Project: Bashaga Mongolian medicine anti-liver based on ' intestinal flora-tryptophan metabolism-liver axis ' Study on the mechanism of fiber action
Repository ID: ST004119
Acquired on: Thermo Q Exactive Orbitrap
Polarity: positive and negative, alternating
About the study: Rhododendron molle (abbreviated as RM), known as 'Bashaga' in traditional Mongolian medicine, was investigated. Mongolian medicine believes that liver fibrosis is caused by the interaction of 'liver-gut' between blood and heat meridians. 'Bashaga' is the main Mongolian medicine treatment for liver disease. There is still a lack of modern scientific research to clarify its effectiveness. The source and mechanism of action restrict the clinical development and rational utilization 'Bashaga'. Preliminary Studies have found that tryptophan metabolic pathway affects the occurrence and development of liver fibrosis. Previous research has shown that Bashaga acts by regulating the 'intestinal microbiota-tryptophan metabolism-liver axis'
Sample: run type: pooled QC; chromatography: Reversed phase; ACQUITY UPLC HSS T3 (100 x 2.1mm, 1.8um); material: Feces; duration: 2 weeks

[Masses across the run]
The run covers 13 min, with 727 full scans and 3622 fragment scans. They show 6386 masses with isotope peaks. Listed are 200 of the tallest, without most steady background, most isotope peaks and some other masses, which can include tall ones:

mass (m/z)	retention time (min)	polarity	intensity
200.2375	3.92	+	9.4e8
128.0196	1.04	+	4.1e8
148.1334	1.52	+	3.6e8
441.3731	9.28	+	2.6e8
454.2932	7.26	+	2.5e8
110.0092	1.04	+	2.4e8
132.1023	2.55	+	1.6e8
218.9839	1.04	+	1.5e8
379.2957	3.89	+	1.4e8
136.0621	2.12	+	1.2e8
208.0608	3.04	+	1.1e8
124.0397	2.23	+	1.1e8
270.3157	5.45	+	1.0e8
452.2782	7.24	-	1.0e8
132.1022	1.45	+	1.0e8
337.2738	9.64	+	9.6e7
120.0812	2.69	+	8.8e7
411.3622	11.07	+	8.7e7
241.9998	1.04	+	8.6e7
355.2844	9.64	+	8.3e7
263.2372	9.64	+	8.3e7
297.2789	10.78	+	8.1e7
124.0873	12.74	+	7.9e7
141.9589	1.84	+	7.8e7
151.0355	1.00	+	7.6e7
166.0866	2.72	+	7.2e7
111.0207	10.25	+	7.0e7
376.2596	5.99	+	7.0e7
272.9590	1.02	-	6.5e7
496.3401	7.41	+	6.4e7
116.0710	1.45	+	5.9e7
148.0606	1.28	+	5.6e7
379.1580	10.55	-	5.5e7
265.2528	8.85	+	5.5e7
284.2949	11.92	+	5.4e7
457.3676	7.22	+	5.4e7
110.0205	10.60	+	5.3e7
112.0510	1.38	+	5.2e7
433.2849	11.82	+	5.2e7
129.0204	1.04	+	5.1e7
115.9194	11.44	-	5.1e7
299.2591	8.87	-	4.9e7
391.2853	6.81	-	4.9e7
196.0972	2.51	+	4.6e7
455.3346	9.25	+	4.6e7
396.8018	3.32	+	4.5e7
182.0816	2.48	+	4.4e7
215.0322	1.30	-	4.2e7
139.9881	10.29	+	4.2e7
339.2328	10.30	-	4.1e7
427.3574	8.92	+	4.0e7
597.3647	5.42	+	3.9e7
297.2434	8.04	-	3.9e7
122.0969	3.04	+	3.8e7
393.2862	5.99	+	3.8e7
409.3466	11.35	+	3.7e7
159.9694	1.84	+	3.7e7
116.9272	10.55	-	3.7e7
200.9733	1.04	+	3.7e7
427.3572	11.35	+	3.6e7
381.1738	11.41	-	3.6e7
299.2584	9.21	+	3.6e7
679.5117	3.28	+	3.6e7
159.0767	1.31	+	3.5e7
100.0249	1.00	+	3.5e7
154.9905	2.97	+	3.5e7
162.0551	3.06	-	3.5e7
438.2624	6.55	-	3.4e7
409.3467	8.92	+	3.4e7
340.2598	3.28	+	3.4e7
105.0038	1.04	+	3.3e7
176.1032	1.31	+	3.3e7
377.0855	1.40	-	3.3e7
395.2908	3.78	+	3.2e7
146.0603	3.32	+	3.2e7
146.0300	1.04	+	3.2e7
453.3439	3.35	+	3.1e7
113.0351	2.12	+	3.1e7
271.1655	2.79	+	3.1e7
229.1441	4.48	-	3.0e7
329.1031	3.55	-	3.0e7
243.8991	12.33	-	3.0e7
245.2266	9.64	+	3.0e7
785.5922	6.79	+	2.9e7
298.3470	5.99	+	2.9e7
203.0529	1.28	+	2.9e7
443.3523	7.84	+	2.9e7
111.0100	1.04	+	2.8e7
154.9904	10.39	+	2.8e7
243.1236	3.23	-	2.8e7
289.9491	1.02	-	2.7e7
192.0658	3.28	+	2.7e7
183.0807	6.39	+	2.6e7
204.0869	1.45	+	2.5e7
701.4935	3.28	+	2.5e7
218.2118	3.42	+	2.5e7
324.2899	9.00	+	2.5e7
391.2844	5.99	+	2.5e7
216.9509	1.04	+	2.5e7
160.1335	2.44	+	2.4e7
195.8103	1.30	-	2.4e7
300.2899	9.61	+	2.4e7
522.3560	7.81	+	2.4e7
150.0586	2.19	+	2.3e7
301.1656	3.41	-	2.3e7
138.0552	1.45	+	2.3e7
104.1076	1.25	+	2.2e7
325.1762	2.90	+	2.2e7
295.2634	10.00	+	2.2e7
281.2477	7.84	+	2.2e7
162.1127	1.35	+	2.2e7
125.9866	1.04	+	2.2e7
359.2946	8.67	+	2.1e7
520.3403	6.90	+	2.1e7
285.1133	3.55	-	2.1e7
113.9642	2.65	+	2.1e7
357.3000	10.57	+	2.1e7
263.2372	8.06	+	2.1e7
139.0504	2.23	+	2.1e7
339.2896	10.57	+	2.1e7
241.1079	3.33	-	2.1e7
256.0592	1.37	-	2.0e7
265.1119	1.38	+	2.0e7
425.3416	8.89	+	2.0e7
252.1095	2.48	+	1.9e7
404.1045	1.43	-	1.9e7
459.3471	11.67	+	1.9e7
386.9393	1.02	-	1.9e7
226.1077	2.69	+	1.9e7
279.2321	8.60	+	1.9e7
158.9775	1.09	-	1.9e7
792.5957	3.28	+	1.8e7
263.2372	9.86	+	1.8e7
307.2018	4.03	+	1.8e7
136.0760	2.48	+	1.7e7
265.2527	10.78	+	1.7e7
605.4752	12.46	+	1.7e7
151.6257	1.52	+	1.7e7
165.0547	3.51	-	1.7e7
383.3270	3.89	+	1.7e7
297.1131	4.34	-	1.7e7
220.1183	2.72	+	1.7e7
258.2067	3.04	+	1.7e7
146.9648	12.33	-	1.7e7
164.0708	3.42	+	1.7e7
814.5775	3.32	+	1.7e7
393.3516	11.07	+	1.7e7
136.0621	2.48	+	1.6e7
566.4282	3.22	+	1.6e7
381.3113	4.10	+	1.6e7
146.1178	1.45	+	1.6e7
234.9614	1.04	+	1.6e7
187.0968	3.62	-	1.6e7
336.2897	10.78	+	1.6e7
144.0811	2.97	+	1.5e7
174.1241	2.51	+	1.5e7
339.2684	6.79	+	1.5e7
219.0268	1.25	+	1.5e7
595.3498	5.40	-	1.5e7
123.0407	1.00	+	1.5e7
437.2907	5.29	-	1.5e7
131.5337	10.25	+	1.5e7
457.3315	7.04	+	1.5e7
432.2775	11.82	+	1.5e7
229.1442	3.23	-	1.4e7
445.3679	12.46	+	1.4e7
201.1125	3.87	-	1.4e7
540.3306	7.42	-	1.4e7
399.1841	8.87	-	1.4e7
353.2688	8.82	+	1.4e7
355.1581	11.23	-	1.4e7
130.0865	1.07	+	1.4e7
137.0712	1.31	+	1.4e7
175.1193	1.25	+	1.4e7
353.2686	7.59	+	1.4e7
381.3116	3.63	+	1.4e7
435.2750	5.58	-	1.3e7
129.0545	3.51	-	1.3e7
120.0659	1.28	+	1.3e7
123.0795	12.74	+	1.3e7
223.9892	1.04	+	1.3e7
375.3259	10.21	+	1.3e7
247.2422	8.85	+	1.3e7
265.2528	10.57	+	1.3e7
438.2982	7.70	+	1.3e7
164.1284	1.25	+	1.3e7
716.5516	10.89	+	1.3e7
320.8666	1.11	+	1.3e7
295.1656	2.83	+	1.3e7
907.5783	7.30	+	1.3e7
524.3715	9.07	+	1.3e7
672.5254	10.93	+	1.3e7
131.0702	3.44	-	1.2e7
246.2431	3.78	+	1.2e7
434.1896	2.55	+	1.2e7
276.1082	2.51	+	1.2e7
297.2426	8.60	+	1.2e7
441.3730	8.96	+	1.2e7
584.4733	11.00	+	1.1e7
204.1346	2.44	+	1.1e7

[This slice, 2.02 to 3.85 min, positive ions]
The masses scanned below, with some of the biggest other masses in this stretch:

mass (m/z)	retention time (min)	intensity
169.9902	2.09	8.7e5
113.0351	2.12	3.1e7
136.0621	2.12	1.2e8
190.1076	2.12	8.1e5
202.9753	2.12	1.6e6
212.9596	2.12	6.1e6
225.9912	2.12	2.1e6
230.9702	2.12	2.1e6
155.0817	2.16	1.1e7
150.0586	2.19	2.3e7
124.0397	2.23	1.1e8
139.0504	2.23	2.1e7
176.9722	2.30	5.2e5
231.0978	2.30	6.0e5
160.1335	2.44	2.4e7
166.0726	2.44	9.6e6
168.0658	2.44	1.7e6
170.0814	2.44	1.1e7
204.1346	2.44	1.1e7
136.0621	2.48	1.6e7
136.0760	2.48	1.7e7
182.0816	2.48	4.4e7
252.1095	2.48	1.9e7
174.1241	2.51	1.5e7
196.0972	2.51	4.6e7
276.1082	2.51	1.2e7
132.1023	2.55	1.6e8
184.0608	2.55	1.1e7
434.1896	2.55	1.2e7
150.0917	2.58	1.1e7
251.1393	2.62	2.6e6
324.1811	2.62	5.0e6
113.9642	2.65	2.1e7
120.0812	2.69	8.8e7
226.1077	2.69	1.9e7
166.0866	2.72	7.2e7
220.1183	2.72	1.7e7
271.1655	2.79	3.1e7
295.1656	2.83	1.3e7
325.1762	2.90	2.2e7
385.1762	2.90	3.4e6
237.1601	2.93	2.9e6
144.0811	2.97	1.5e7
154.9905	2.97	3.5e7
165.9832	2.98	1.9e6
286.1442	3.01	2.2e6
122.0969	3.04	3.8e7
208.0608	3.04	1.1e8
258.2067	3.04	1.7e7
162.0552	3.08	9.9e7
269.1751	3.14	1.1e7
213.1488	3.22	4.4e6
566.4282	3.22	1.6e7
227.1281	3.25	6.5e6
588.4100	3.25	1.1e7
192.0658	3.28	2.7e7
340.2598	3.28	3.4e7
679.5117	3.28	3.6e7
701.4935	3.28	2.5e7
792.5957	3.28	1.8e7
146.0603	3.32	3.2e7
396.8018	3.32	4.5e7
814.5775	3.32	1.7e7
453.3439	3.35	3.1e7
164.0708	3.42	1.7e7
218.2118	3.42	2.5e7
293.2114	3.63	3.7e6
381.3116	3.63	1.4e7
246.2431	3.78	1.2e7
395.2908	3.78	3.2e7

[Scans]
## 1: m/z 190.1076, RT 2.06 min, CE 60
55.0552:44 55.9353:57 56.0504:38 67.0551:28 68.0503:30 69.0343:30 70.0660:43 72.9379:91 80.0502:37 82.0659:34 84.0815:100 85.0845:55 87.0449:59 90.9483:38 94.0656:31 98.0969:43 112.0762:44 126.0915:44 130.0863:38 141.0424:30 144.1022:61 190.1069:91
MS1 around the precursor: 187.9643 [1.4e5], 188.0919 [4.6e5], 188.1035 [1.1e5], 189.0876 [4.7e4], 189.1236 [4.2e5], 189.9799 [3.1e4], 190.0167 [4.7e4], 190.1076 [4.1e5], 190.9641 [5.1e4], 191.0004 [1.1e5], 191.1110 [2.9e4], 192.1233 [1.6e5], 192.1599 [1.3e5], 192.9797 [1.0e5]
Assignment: Neutral losses: CH2O2 to 144.1022, C2H4O2 to 130.0863, CH2O2 + H2O to 126.0915. Small ions: 144.1022 C7H14NO2+, 126.0915 C7H12NO+, 112.0762 C6H10NO+, 98.0969 C6H12N+, 87.0449 C4H7O2+, 84.0815 C5H10N+, 82.0659 C5H8N+, 70.0660 C4H8N+, 69.0343 C4H5O+, 68.0503 C4H6N+. Possible markers: 84.0815 (lysine or pipecolate immonium), 70.0660 (proline immonium).

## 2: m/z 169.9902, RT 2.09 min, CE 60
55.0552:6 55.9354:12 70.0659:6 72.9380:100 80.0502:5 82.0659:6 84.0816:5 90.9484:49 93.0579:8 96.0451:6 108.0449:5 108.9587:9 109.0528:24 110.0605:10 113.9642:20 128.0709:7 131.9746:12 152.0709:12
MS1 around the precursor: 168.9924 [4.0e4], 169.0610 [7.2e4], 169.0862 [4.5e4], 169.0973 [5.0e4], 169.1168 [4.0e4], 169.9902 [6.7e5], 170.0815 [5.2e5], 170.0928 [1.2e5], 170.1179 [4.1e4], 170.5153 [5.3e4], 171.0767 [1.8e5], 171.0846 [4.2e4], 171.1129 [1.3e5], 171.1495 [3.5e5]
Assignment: Probably not a sample metabolite as such: iron adduct ion, FeC5H8NO2+. The spectrum may be mixed.

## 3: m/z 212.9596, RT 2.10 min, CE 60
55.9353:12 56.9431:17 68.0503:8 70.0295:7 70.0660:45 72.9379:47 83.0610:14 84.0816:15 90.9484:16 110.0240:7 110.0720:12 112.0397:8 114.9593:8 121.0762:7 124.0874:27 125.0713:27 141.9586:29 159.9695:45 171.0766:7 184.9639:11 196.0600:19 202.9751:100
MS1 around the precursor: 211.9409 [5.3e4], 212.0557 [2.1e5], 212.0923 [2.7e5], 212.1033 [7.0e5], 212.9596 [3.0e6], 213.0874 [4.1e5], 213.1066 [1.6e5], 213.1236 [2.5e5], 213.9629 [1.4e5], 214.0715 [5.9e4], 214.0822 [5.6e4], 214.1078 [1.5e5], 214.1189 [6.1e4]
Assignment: Likely inorganic or metal-containing ion.

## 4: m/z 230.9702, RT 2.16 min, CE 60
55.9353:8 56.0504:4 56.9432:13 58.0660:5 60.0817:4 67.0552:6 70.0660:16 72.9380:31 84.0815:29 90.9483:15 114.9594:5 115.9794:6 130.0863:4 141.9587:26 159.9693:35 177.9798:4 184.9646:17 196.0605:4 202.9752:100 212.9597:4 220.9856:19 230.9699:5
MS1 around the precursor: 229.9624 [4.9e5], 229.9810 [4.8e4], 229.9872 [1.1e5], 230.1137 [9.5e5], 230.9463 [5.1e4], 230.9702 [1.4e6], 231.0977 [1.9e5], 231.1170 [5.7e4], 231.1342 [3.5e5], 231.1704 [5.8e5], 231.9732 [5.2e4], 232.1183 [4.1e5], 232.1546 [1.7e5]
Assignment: Likely inorganic or metal-containing ion.

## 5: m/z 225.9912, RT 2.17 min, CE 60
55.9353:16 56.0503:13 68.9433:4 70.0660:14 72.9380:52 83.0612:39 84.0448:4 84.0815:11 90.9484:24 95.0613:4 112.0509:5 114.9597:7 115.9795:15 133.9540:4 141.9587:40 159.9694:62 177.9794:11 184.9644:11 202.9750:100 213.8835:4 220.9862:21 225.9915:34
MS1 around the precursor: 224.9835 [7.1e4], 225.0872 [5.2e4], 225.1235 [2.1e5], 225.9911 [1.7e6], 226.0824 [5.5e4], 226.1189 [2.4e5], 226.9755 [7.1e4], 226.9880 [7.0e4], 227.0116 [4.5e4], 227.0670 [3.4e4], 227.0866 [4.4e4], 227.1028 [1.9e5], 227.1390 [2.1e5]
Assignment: Likely inorganic or metal-containing ion.

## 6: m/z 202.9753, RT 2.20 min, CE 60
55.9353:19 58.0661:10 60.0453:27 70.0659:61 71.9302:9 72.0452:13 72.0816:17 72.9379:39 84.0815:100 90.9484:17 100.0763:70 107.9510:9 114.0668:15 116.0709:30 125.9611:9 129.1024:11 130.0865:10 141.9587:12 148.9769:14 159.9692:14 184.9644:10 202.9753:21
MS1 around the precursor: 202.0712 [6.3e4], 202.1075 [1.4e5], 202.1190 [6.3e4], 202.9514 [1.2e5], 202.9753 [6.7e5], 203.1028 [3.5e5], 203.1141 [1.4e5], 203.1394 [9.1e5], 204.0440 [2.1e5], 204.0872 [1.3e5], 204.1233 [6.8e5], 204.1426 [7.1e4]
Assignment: Not annotated. The spectrum may be mixed.

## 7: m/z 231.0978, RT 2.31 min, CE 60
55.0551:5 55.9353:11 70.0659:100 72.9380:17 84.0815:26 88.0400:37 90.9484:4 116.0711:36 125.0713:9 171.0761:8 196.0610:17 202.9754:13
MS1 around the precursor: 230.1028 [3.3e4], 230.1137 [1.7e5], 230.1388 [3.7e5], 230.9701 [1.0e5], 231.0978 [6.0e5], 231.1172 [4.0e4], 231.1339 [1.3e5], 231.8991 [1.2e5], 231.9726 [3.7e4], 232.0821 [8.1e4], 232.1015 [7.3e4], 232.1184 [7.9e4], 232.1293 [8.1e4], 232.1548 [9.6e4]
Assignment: Tentatively Aspartyl-proline, NC(CC(=O)O)C(=O)N1CCCC1C(=O)O or a related isomer (C9H14N2O5, [M+H]+). Likely class: Carboxylic acids and derivatives.
Peaks:
  55.0551: C4H7+ (loss of C5H8N2O5)
  70.0659: C4H8N+ (loss of C5H7NO5)
  84.0815: C5H10N+ (loss of C4H5NO5)
  88.0400: C3H6NO2+ (loss of C6H9NO3)
  116.0711: C5H10NO2+ (loss of C4H5NO3)
  125.0713: C6H9N2O+ (loss of C3H6O4)
  196.0610: C9H10NO4+ (loss of H2O + NH3)

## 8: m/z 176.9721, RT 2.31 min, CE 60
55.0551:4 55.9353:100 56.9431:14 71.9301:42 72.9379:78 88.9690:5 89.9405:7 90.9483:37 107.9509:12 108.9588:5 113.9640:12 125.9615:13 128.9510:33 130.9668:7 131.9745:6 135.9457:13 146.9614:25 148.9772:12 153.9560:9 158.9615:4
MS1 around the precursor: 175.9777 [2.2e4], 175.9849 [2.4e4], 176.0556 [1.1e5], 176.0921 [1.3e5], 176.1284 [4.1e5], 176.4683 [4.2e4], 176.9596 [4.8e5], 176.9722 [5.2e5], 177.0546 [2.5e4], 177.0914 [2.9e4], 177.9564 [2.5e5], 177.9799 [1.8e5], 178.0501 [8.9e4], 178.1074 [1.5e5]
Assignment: Likely inorganic or metal-containing ion. The spectrum may be mixed.

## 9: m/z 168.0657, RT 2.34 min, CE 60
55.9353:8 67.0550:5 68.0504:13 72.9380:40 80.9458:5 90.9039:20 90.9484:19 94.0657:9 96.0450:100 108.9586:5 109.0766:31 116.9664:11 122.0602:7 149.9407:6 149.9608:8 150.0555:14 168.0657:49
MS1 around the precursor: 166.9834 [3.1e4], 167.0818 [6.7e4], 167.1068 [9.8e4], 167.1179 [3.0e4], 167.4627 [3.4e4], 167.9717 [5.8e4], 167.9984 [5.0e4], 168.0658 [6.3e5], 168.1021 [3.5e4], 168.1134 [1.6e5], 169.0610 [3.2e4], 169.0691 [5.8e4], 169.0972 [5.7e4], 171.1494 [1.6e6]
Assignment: Ion formula probably C8H10NO3+. The call may need more than this one scan.
Peaks:
  67.0550: C5H7+ (loss of C3H3NO3)
  68.0504: C4H6N+ (loss of C4H4O3)
  94.0657: C6H8N+ (loss of C2H2O3)
  96.0450: C5H6NO+ (loss of C3H4O2)
  122.0602: C7H8NO+ (loss of CH2O2)
  150.0555: C8H8NO2+ (loss of H2O)
  168.0657: C8H10NO3+ (precursor)
Chance of each structure:
  2-(4-oxo-1-pyridinyl)propanoic acid, CC(C(=O)O)n1ccc(=O)cc1 as [M+H]+: 0.44
  2-(3-hydroxypyridin-1-ium-1-yl)propanoic acid, CC(C(=O)O)[n+]1cccc(O)c1 as [M+H]+: 0.06
  not listed: 0.50

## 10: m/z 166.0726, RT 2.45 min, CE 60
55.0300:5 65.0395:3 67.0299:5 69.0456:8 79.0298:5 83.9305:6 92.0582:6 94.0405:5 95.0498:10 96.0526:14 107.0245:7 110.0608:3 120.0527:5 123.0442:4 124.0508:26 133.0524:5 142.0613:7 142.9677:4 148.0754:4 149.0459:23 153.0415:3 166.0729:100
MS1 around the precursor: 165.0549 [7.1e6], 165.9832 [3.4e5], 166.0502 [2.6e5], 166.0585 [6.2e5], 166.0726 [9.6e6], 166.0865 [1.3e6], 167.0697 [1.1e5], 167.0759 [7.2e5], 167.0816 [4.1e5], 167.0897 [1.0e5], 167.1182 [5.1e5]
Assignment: [M+H]+ of C6H7N5O; best candidate, uncertain: 7-MeG, Cn1cnc2nc(N)nc(O)c21. Likely class: Imidazopyrimidines.
Peaks:
  55.0300: C2H3N2+ (loss of C4H5N3O)
  67.0299: C3H3N2+ (loss of C3H5N3O)
  69.0456: C3H5N2+ (loss of C3H3N3O)
  79.0298: C4H3N2+ (loss of C2H5N3O)
  94.0405: C4H4N3+ (loss of C2H4N2O)
  107.0245: C5H3N2O+ (loss of CH5N3)
  123.0442: C5H5N3O+•
  124.0508: C5H6N3O+ (loss of CH2N2)
  149.0459: C6H5N4O+ (loss of NH3)
  166.0729: C6H8N5O+ (precursor)
Chance of each structure for C6H7N5O [M+H]+:
  7-MeG, Cn1cnc2nc(N)nc(O)c21: 0.64
  9-Methylguanine, Cn1cnc2c(O)nc(N)nc21: 0.06
  not listed: 0.30

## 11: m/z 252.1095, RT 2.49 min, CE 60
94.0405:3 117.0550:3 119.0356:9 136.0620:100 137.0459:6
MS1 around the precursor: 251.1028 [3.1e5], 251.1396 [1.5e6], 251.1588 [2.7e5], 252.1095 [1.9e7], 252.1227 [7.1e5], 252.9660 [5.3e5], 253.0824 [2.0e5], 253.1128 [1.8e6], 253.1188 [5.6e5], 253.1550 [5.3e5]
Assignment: [M+H]+ of C10H13N5O3; best candidate, uncertain: Deoxyadenosine, Nc1ncnc2c1ncn2C1CC(O)C(CO)O1.
Peaks:
  119.0356: C5H3N4+ (loss of C5H11NO3)
  136.0620: C5H6N5+ (loss of C5H8O3)
  137.0459: C5H5N4O+ (loss of C5H9NO2)
Chance of each structure for C10H13N5O3 [M+H]+:
  Deoxyadenosine, Nc1ncnc2c1ncn2C1CC(O)C(CO)O1: 0.55
  5'-deoxyadenosine, CC1OC(n2cnc3c(N)ncnc32)C(O)C1O: 0.05
  not listed: 0.40

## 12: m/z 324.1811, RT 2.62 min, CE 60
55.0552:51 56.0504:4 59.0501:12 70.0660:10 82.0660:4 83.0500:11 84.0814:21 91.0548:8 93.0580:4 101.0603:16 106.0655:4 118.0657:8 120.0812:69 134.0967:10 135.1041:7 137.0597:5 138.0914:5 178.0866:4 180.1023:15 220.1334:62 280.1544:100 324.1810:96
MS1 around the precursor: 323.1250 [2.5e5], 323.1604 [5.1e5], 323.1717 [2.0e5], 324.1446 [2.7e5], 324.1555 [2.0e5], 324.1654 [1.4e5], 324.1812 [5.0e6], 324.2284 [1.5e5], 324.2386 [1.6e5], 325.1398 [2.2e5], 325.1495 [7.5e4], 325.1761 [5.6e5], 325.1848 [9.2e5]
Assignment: Ion formula C17H26NO5+; adduct and structure open.
Peaks:
  55.0552: C4H7+
  56.0504: C3H6N+
  59.0501: C3H7O+
  70.0660: C4H8N+
  82.0660: C5H8N+
  83.0500: C5H7O+
  84.0814: C5H10N+
  91.0548: C7H7+
  101.0603: C5H9O2+
  106.0655: C7H8N+
  118.0657: C8H8N+
  120.0812: C8H10N+
  134.0967: C9H12N+ (loss of C8H14O5)
  137.0597: C8H9O2+ (loss of C9H17NO3)
  138.0914: C8H12NO+ (loss of C9H14O4)
  178.0866: C10H12NO2+ (loss of C7H14O3)
  180.1023: C10H14NO2+ (loss of C7H12O3)
  324.1810: C17H26NO5+ (precursor)

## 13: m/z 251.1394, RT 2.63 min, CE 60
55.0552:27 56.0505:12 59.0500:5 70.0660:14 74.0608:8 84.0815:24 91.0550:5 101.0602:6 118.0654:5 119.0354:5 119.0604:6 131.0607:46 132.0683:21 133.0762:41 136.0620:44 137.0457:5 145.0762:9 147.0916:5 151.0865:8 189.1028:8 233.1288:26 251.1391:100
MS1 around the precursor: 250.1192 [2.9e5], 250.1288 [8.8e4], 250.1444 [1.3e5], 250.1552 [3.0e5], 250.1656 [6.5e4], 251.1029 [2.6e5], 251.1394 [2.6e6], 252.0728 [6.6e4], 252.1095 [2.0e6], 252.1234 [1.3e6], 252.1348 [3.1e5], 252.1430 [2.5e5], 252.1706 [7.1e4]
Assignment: Ion formula probably C13H19N2O3+. Another ion of the same compound would help confirm this.
Peaks:
  55.0552: C4H7+ (loss of C9H12N2O3)
  56.0505: C3H6N+ (loss of C10H13NO3)
  59.0500: C3H7O+ (loss of C10H12N2O2)
  70.0660: C4H8N+ (loss of C9H11NO3)
  74.0608: C3H8NO+ (loss of C10H11NO2)
  84.0815: C5H10N+ (loss of C8H9NO3)
  91.0550: C7H7+ (loss of C6H12N2O3)
  101.0602: C5H9O2+ (loss of C8H10N2O)
  118.0654: C8H8N+ (loss of C5H11NO3)
  119.0604: C7H7N2+ (loss of C6H12O3)
  131.0607: C8H7N2+ (loss of C5H12O3)
  132.0683: C8H8N2+•
  133.0762: C8H9N2+ (loss of C5H10O3)
  145.0762: C9H9N2+ (loss of C4H10O3)
  147.0916: C9H11N2+ (loss of C4H8O3)
  151.0865: C8H11N2O+ (loss of C5H8O2)
  189.1028: C11H13N2O+ (loss of C2H6O2)
  233.1288: C13H17N2O2+ (loss of H2O)
  251.1391: C13H19N2O3+ (precursor)

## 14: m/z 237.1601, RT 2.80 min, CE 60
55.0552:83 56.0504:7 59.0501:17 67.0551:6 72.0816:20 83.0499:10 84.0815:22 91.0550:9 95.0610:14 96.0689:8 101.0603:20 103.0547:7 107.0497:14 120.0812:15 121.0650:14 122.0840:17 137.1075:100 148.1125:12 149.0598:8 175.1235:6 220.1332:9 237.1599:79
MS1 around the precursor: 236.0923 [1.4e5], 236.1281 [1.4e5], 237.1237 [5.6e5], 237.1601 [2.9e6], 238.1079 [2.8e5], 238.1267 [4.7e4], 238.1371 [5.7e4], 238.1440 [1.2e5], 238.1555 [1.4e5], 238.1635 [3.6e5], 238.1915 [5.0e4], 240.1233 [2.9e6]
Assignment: Ion formula probably C13H21N2O2+.
Peaks:
  55.0552: C4H7+ (loss of C9H14N2O2)
  56.0504: C3H6N+ (loss of C10H15NO2)
  59.0501: C3H7O+ (loss of C10H14N2O)
  67.0551: C5H7+ (loss of C8H14N2O2)
  72.0816: C4H10N+ (loss of C9H11NO2)
  83.0499: C5H7O+ (loss of C8H14N2O)
  84.0815: C5H10N+ (loss of C8H11NO2)
  91.0550: C7H7+ (loss of C6H14N2O2)
  95.0610: C5H7N2+ (loss of C8H14O2)
  101.0603: C5H9O2+ (loss of C8H12N2)
  103.0547: C8H7+ (loss of C5H14N2O2)
  107.0497: C7H7O+ (loss of C6H14N2O)
  120.0812: C8H10N+ (loss of C5H11NO2)
  121.0650: C8H9O+ (loss of C5H12N2O)
  122.0840: C7H10N2+•
  137.1075: C8H13N2+ (loss of C5H8O2)
  148.1125: C10H14N+ (loss of C3H7NO2)
  149.0598: C9H9O2+ (loss of C4H12N2)
  175.1235: C11H15N2+ (loss of C2H6O2)
  237.1599: C13H21N2O2+ (precursor)

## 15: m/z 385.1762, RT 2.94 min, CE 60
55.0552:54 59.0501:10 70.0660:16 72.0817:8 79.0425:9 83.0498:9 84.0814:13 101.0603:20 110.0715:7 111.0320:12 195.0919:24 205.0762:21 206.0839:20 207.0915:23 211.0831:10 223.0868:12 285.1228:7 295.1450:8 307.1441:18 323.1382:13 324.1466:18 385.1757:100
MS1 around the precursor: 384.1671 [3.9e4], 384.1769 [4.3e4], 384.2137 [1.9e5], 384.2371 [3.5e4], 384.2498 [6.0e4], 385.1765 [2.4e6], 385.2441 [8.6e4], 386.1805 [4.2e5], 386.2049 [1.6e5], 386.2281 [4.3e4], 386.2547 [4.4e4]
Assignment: Small ions: 110.0715 C5H8N3+, 101.0603 C5H9O2+, 84.0814 C5H10N+, 83.0498 C5H7O+, 70.0660 C4H8N+. Possible markers: 84.0814 (lysine or pipecolate immonium), 70.0660 (proline immonium).

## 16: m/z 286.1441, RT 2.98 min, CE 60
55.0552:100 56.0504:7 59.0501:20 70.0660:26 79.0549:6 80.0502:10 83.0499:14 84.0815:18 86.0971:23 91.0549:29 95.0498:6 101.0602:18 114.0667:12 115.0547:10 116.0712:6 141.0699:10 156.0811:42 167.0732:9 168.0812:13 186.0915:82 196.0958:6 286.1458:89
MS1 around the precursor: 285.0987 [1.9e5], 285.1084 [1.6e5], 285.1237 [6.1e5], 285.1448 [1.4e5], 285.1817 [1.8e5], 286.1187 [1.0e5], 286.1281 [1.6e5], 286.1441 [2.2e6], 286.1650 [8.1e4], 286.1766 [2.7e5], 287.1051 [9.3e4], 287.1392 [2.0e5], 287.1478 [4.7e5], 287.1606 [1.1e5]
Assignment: Small ions: 156.0811 C11H10N+, 116.0712 C5H10NO2+, 115.0547 C9H7+, 114.0667 C4H8N3O+, 101.0602 C5H9O2+, 95.0498 C6H7O+, 91.0549 C7H7+, 86.0971 C5H12N+, 84.0815 C5H10N+, 83.0499 C5H7O+, 80.0502 C5H6N+, 79.0549 C6H7+, 70.0660 C4H8N+. Possible markers: 91.0549 (benzyl or tropylium), 86.0971 (leucine or isoleucine immonium), 84.0815 (lysine or pipecolate immonium).

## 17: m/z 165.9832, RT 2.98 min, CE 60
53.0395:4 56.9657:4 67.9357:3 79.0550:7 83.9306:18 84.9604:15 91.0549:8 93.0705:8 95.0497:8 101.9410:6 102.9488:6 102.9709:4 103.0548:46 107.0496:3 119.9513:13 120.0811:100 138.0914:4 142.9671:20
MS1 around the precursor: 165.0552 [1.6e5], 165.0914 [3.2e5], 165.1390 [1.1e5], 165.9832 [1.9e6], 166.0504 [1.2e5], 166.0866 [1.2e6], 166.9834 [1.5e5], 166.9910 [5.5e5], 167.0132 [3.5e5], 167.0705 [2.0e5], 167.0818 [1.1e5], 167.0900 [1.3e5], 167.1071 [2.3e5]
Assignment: Probably not a sample metabolite as such: chromium adduct ion, CrC4H6N2O2+.

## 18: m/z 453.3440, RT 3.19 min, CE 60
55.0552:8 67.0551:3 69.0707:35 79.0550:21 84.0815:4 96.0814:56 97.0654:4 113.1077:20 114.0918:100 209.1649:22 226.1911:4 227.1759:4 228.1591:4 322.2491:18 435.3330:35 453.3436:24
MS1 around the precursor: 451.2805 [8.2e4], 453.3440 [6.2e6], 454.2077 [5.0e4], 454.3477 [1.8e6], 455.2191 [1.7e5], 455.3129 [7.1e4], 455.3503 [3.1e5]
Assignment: [M+H]+ of C24H44N4O4, probably O=C1CCCCCNC(=O)CCCCCNC(=O)CCCCCNC(=O)CCCCCN1. Likely class: Lactams.
Peaks:
  55.0552: C4H7+
  69.0707: C5H9+
  79.0550: C6H7+
  96.0814: C6H10N+
  97.0654: C6H9O+
  113.1077: C6H13N2+
  114.0918: C6H12NO+
  453.3436: C24H45N4O4+ (precursor)
Chance of each structure for C24H44N4O4 [M+H]+:
  O=C1CCCCCNC(=O)CCCCCNC(=O)CCCCCNC(=O)CCCCCN1: 0.76
  not listed: 0.24

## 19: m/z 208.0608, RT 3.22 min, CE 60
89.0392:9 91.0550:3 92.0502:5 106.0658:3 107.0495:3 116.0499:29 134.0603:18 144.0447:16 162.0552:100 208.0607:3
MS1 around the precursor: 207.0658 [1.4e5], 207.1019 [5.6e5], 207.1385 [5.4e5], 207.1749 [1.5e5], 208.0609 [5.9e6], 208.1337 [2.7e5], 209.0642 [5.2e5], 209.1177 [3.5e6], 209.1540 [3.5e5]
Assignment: C10H10NO4+; most likely C10H9NO4 as [M+H]+. No structure assigned. Likely class: Indoles and derivatives.
Peaks:
  89.0392: C7H5+ (loss of C3H5NO4)
  92.0502: C6H6N+ (loss of C4H4O4)
  116.0499: C8H6N+ (loss of C2H4O4)
  134.0603: C8H8NO+ (loss of C2H2O3)
  144.0447: C9H6NO+ (loss of CH2O2 + H2O)
  162.0552: C9H8NO2+ (loss of CH2O2)
  208.0607: C10H10NO4+ (precursor)
Chance of each structure for C10H9NO4 [M+H]+:
  2-(7-hydroxy-2-oxo-1,3-dihydroindol-3-yl)acetic acid, O=C(O)CC1C(=O)Nc2c(O)cccc21: 0.14
  2-(6-hydroxy-2-oxo-1,3-dihydroindol-3-yl)acetic acid, O=C(O)CC1C(=O)Nc2cc(O)ccc21: 0.05
  2-(5-hydroxy-2-oxo-1,3-dihydroindol-3-yl)acetic acid, O=C(O)CC1C(=O)Nc2ccc(O)cc21 (in silico): 0.03
  not listed: 0.78

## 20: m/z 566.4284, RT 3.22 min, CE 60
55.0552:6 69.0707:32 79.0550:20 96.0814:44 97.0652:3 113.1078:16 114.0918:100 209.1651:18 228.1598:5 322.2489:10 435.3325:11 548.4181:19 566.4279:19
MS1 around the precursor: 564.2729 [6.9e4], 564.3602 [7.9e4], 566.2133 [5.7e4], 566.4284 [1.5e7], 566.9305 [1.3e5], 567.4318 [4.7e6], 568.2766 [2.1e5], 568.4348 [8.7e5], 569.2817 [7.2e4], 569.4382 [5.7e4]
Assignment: Ion formula probably C30H56N5O5+.
Peaks:
  55.0552: C4H7+
  69.0707: C5H9+
  79.0550: C6H7+
  96.0814: C6H10N+
  113.1078: C6H13N2+
  114.0918: C6H12NO+
  209.1651: C12H21N2O+
  228.1598: C12H22NO3+
  566.4279: C30H56N5O5+ (precursor)
Chance of each structure for C30H55N5O5 [M+H]+:
  O=C1CCCCCNC(=O)CCCCCNC(=O)CCCCCNC(=O)CCCCCNC(=O)CCCCCN1: 0.48
  not listed: 0.52

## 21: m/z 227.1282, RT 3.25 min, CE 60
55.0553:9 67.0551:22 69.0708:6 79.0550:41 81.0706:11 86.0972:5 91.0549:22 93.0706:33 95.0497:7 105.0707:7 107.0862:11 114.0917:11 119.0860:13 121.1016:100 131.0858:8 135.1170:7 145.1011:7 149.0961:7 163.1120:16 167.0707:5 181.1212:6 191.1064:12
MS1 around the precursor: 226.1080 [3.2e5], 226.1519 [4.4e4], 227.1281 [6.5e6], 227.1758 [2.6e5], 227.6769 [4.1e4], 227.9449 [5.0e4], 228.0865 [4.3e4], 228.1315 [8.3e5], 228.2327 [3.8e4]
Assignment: C12H19O4+; most likely C12H18O4 as [M+H]+. No structure assigned.
Peaks:
  55.0553: C4H7+ (loss of C8H12O4)
  67.0551: C5H7+ (loss of C7H12O4)
  69.0708: C5H9+ (loss of C7H10O4)
  79.0550: C6H7+ (loss of C6H12O4)
  81.0706: C6H9+ (loss of C6H10O4)
  91.0549: C7H7+ (loss of C5H12O4)
  93.0706: C7H9+ (loss of C5H10O4)
  95.0497: C6H7O+ (loss of C6H12O3)
  105.0707: C8H9+ (loss of C4H10O4)
  107.0862: C8H11+ (loss of C4H8O4)
  119.0860: C9H11+ (loss of C3H8O4)
  121.1016: C9H13+ (loss of C3H6O4)
  131.0858: C10H11+
  135.1170: C10H15+ (loss of C2H4O4)
  145.1011: C11H13+
  149.0961: C10H13O+ (loss of C2H6O3)
  163.1120: C11H15O+ (loss of CH2O2 + H2O)
  167.0707: C9H11O3+ (loss of C3H8O)
Chance of each structure for C12H18O4 [M+H]+:
  5-[4-(5-oxooxolan-2-yl)butyl]oxolan-2-one, O=C1CCC(CCCCC2CCC(=O)O2)O1: 0.11
  not listed: 0.89

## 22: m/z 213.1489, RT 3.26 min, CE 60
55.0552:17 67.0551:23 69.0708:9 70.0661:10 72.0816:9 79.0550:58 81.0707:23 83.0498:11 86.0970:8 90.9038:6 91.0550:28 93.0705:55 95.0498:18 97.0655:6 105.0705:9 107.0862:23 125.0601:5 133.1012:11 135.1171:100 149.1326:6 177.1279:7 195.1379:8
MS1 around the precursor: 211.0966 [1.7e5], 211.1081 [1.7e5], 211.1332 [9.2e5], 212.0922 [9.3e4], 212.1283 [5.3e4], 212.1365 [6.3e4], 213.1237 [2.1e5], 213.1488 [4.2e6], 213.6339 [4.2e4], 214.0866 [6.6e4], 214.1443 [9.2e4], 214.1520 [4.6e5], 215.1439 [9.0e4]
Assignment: Small ions: 135.1171 C10H15+, 125.0601 C7H9O2+, 107.0862 C8H11+, 97.0655 C6H9O+, 95.0498 C6H7O+, 93.0705 C7H9+, 83.0498 C5H7O+, 81.0707 C6H9+, 79.0550 C6H7+, 69.0708 C5H9+, 67.0551 C5H7+.

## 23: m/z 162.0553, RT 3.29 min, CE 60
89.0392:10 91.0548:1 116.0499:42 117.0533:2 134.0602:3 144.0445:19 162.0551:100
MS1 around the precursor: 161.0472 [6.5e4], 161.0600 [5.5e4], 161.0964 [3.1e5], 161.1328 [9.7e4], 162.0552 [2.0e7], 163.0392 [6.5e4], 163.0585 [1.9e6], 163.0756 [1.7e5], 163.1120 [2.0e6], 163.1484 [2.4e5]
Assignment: Elutes with scan 19, whose fragments include this mass, so it may be a piece formed before the scan. Without that clue: C9H8NO2+; most likely C9H7NO2 as [M+H]+. No structure assigned.
Peaks:
  89.0392: C7H5+ (loss of C2H3NO2)
  116.0499: C8H6N+ (loss of CH2O2)
  134.0602: C8H8NO+ (loss of CO)
  144.0445: C9H6NO+ (loss of H2O)
  162.0551: C9H8NO2+ (precursor)

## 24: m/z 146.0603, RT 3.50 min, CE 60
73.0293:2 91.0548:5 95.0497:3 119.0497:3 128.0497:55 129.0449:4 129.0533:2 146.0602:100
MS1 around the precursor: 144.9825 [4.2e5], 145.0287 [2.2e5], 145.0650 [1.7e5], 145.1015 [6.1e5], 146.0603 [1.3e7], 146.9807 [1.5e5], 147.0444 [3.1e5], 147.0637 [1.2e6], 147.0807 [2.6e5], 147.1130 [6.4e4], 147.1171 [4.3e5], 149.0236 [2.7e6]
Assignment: Ion formula C9H8NO+; adduct and structure open. Likely class: Isoquinolines and derivatives.
Peaks:
  91.0548: C7H7+ (loss of C2HNO)
  119.0497: C8H7O+ (loss of HCN)
  128.0497: C9H6N+ (loss of H2O)
  146.0602: C9H8NO+ (precursor)

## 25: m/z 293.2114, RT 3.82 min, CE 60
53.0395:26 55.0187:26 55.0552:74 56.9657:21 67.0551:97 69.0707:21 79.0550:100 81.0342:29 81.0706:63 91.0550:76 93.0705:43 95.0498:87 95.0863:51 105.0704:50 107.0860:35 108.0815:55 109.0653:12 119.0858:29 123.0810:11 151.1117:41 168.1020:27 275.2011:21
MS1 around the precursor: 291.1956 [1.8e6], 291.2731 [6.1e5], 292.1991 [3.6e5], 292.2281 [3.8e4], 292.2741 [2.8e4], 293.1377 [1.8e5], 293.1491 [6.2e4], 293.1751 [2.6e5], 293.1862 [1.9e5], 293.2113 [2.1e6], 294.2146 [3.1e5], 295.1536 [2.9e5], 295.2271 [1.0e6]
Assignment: Ion formula C18H29O3+; adduct and structure open.
Peaks:
  53.0395: C4H5+
  55.0187: C3H3O+
  55.0552: C4H7+
  67.0551: C5H7+
  69.0707: C5H9+
  79.0550: C6H7+
  81.0342: C5H5O+
  81.0706: C6H9+
  91.0550: C7H7+
  93.0705: C7H9+
  95.0498: C6H7O+ (loss of C12H22O2)
  95.0863: C7H11+ (loss of C11H18O3)
  105.0704: C8H9+ (loss of C10H20O3)
  107.0860: C8H11+ (loss of C10H18O3)
  109.0653: C7H9O+ (loss of C11H20O2)
  119.0858: C9H11+ (loss of C9H18O3)
  123.0810: C8H11O+ (loss of C10H18O2)
  151.1117: C10H15O+ (loss of C8H14O2)
  275.2011: C18H27O2+ (loss of H2O)

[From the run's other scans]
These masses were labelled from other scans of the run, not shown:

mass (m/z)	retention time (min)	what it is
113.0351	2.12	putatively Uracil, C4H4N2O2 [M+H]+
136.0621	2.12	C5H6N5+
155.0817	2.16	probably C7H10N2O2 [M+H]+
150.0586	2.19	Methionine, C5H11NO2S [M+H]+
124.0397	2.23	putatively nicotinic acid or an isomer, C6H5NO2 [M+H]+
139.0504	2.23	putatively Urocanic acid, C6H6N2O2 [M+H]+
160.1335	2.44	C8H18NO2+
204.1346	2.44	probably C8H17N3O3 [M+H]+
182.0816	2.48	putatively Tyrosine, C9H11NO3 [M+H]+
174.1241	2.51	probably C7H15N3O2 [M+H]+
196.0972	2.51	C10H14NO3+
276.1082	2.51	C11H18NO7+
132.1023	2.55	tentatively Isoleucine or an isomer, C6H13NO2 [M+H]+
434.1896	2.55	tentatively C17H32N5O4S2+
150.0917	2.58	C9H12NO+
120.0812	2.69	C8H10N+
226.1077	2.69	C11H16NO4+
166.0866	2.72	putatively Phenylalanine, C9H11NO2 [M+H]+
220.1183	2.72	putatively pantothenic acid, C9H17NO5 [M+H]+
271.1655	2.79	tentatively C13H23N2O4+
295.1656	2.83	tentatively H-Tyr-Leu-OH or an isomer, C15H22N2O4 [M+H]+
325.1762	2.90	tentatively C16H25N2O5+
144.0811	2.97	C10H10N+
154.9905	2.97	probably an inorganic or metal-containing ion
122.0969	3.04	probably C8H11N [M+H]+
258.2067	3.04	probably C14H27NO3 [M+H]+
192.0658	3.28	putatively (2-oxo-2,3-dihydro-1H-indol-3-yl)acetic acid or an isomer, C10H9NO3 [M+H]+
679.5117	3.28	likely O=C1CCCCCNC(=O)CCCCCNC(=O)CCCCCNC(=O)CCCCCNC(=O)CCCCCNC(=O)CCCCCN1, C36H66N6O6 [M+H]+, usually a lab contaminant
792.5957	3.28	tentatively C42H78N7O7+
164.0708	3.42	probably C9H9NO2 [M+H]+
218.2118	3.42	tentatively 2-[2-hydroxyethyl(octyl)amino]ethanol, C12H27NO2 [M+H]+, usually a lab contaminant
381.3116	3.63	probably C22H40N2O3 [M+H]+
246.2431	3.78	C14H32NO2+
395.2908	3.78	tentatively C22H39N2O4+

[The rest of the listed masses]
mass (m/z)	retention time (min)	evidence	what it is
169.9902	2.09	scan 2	probably an iron adduct ion
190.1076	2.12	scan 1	not assigned
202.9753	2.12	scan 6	not assigned
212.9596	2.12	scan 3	probably an inorganic or metal-containing ion
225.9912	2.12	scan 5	probably an inorganic or metal-containing ion
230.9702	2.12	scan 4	probably an inorganic or metal-containing ion
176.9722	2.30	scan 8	probably an inorganic or metal-containing ion
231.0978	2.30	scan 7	tentatively Aspartyl-proline or an isomer, C9H14N2O5 [M+H]+
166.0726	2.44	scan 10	tentatively 7-MeG, C6H7N5O [M+H]+
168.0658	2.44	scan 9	tentatively C8H10NO3+
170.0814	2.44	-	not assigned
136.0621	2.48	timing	probably an in-source fragment of the molecule that gives 252.1095 (tentatively Deoxyadenosine)
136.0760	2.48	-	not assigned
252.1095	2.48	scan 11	tentatively Deoxyadenosine, C10H13N5O3 [M+H]+
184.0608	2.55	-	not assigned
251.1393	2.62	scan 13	tentatively C13H19N2O3+
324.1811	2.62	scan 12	C17H26NO5+
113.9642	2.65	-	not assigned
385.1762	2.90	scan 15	not assigned
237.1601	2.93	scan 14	tentatively C13H21N2O2+
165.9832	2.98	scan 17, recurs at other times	probably a chromium adduct ion (perhaps background, or a peak's tail)
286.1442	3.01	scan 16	not assigned
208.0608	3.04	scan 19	probably C10H9NO4 [M+H]+
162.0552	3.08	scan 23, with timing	C9H8NO2+, probably an in-source fragment of the molecule that gives 208.0608 (C10H9NO4)
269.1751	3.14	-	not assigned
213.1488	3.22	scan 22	not assigned
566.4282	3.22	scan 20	tentatively C30H56N5O5+
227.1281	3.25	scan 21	probably C12H18O4 [M+H]+
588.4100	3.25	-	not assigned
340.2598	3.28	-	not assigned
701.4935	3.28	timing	probably [M+Na]+ of the molecule that gives 679.5117 (C36H66N6O6), usually a lab contaminant
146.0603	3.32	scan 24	C9H8NO+
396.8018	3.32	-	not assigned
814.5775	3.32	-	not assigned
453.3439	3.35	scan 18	likely O=C1CCCCCNC(=O)CCCCCNC(=O)CCCCCNC(=O)CCCCCN1, C24H44N4O4 [M+H]+, usually a lab contaminant
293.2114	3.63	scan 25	C18H29O3+

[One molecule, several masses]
- At 2.48 min, 2 masses probably come from one molecule, tentatively Deoxyadenosine (C10H13N5O3): 252.1095 [M+H]+ and 136.0621 fragment.
- At 3.04 min, 2 masses probably come from one molecule, C10H9NO4: 208.0608 [M+H]+ and 162.0552 fragment.
- At 3.28 min, 2 masses probably come from one molecule, likely O=C1CCCCCNC(=O)CCCCCNC(=O)CCCCCNC(=O)CCCCCNC(=O)CCCCCNC(=O)CCCCCN1 (C36H66N6O6), usually a lab contaminant: 679.5117 [M+H]+ and 701.4935 [M+Na]+.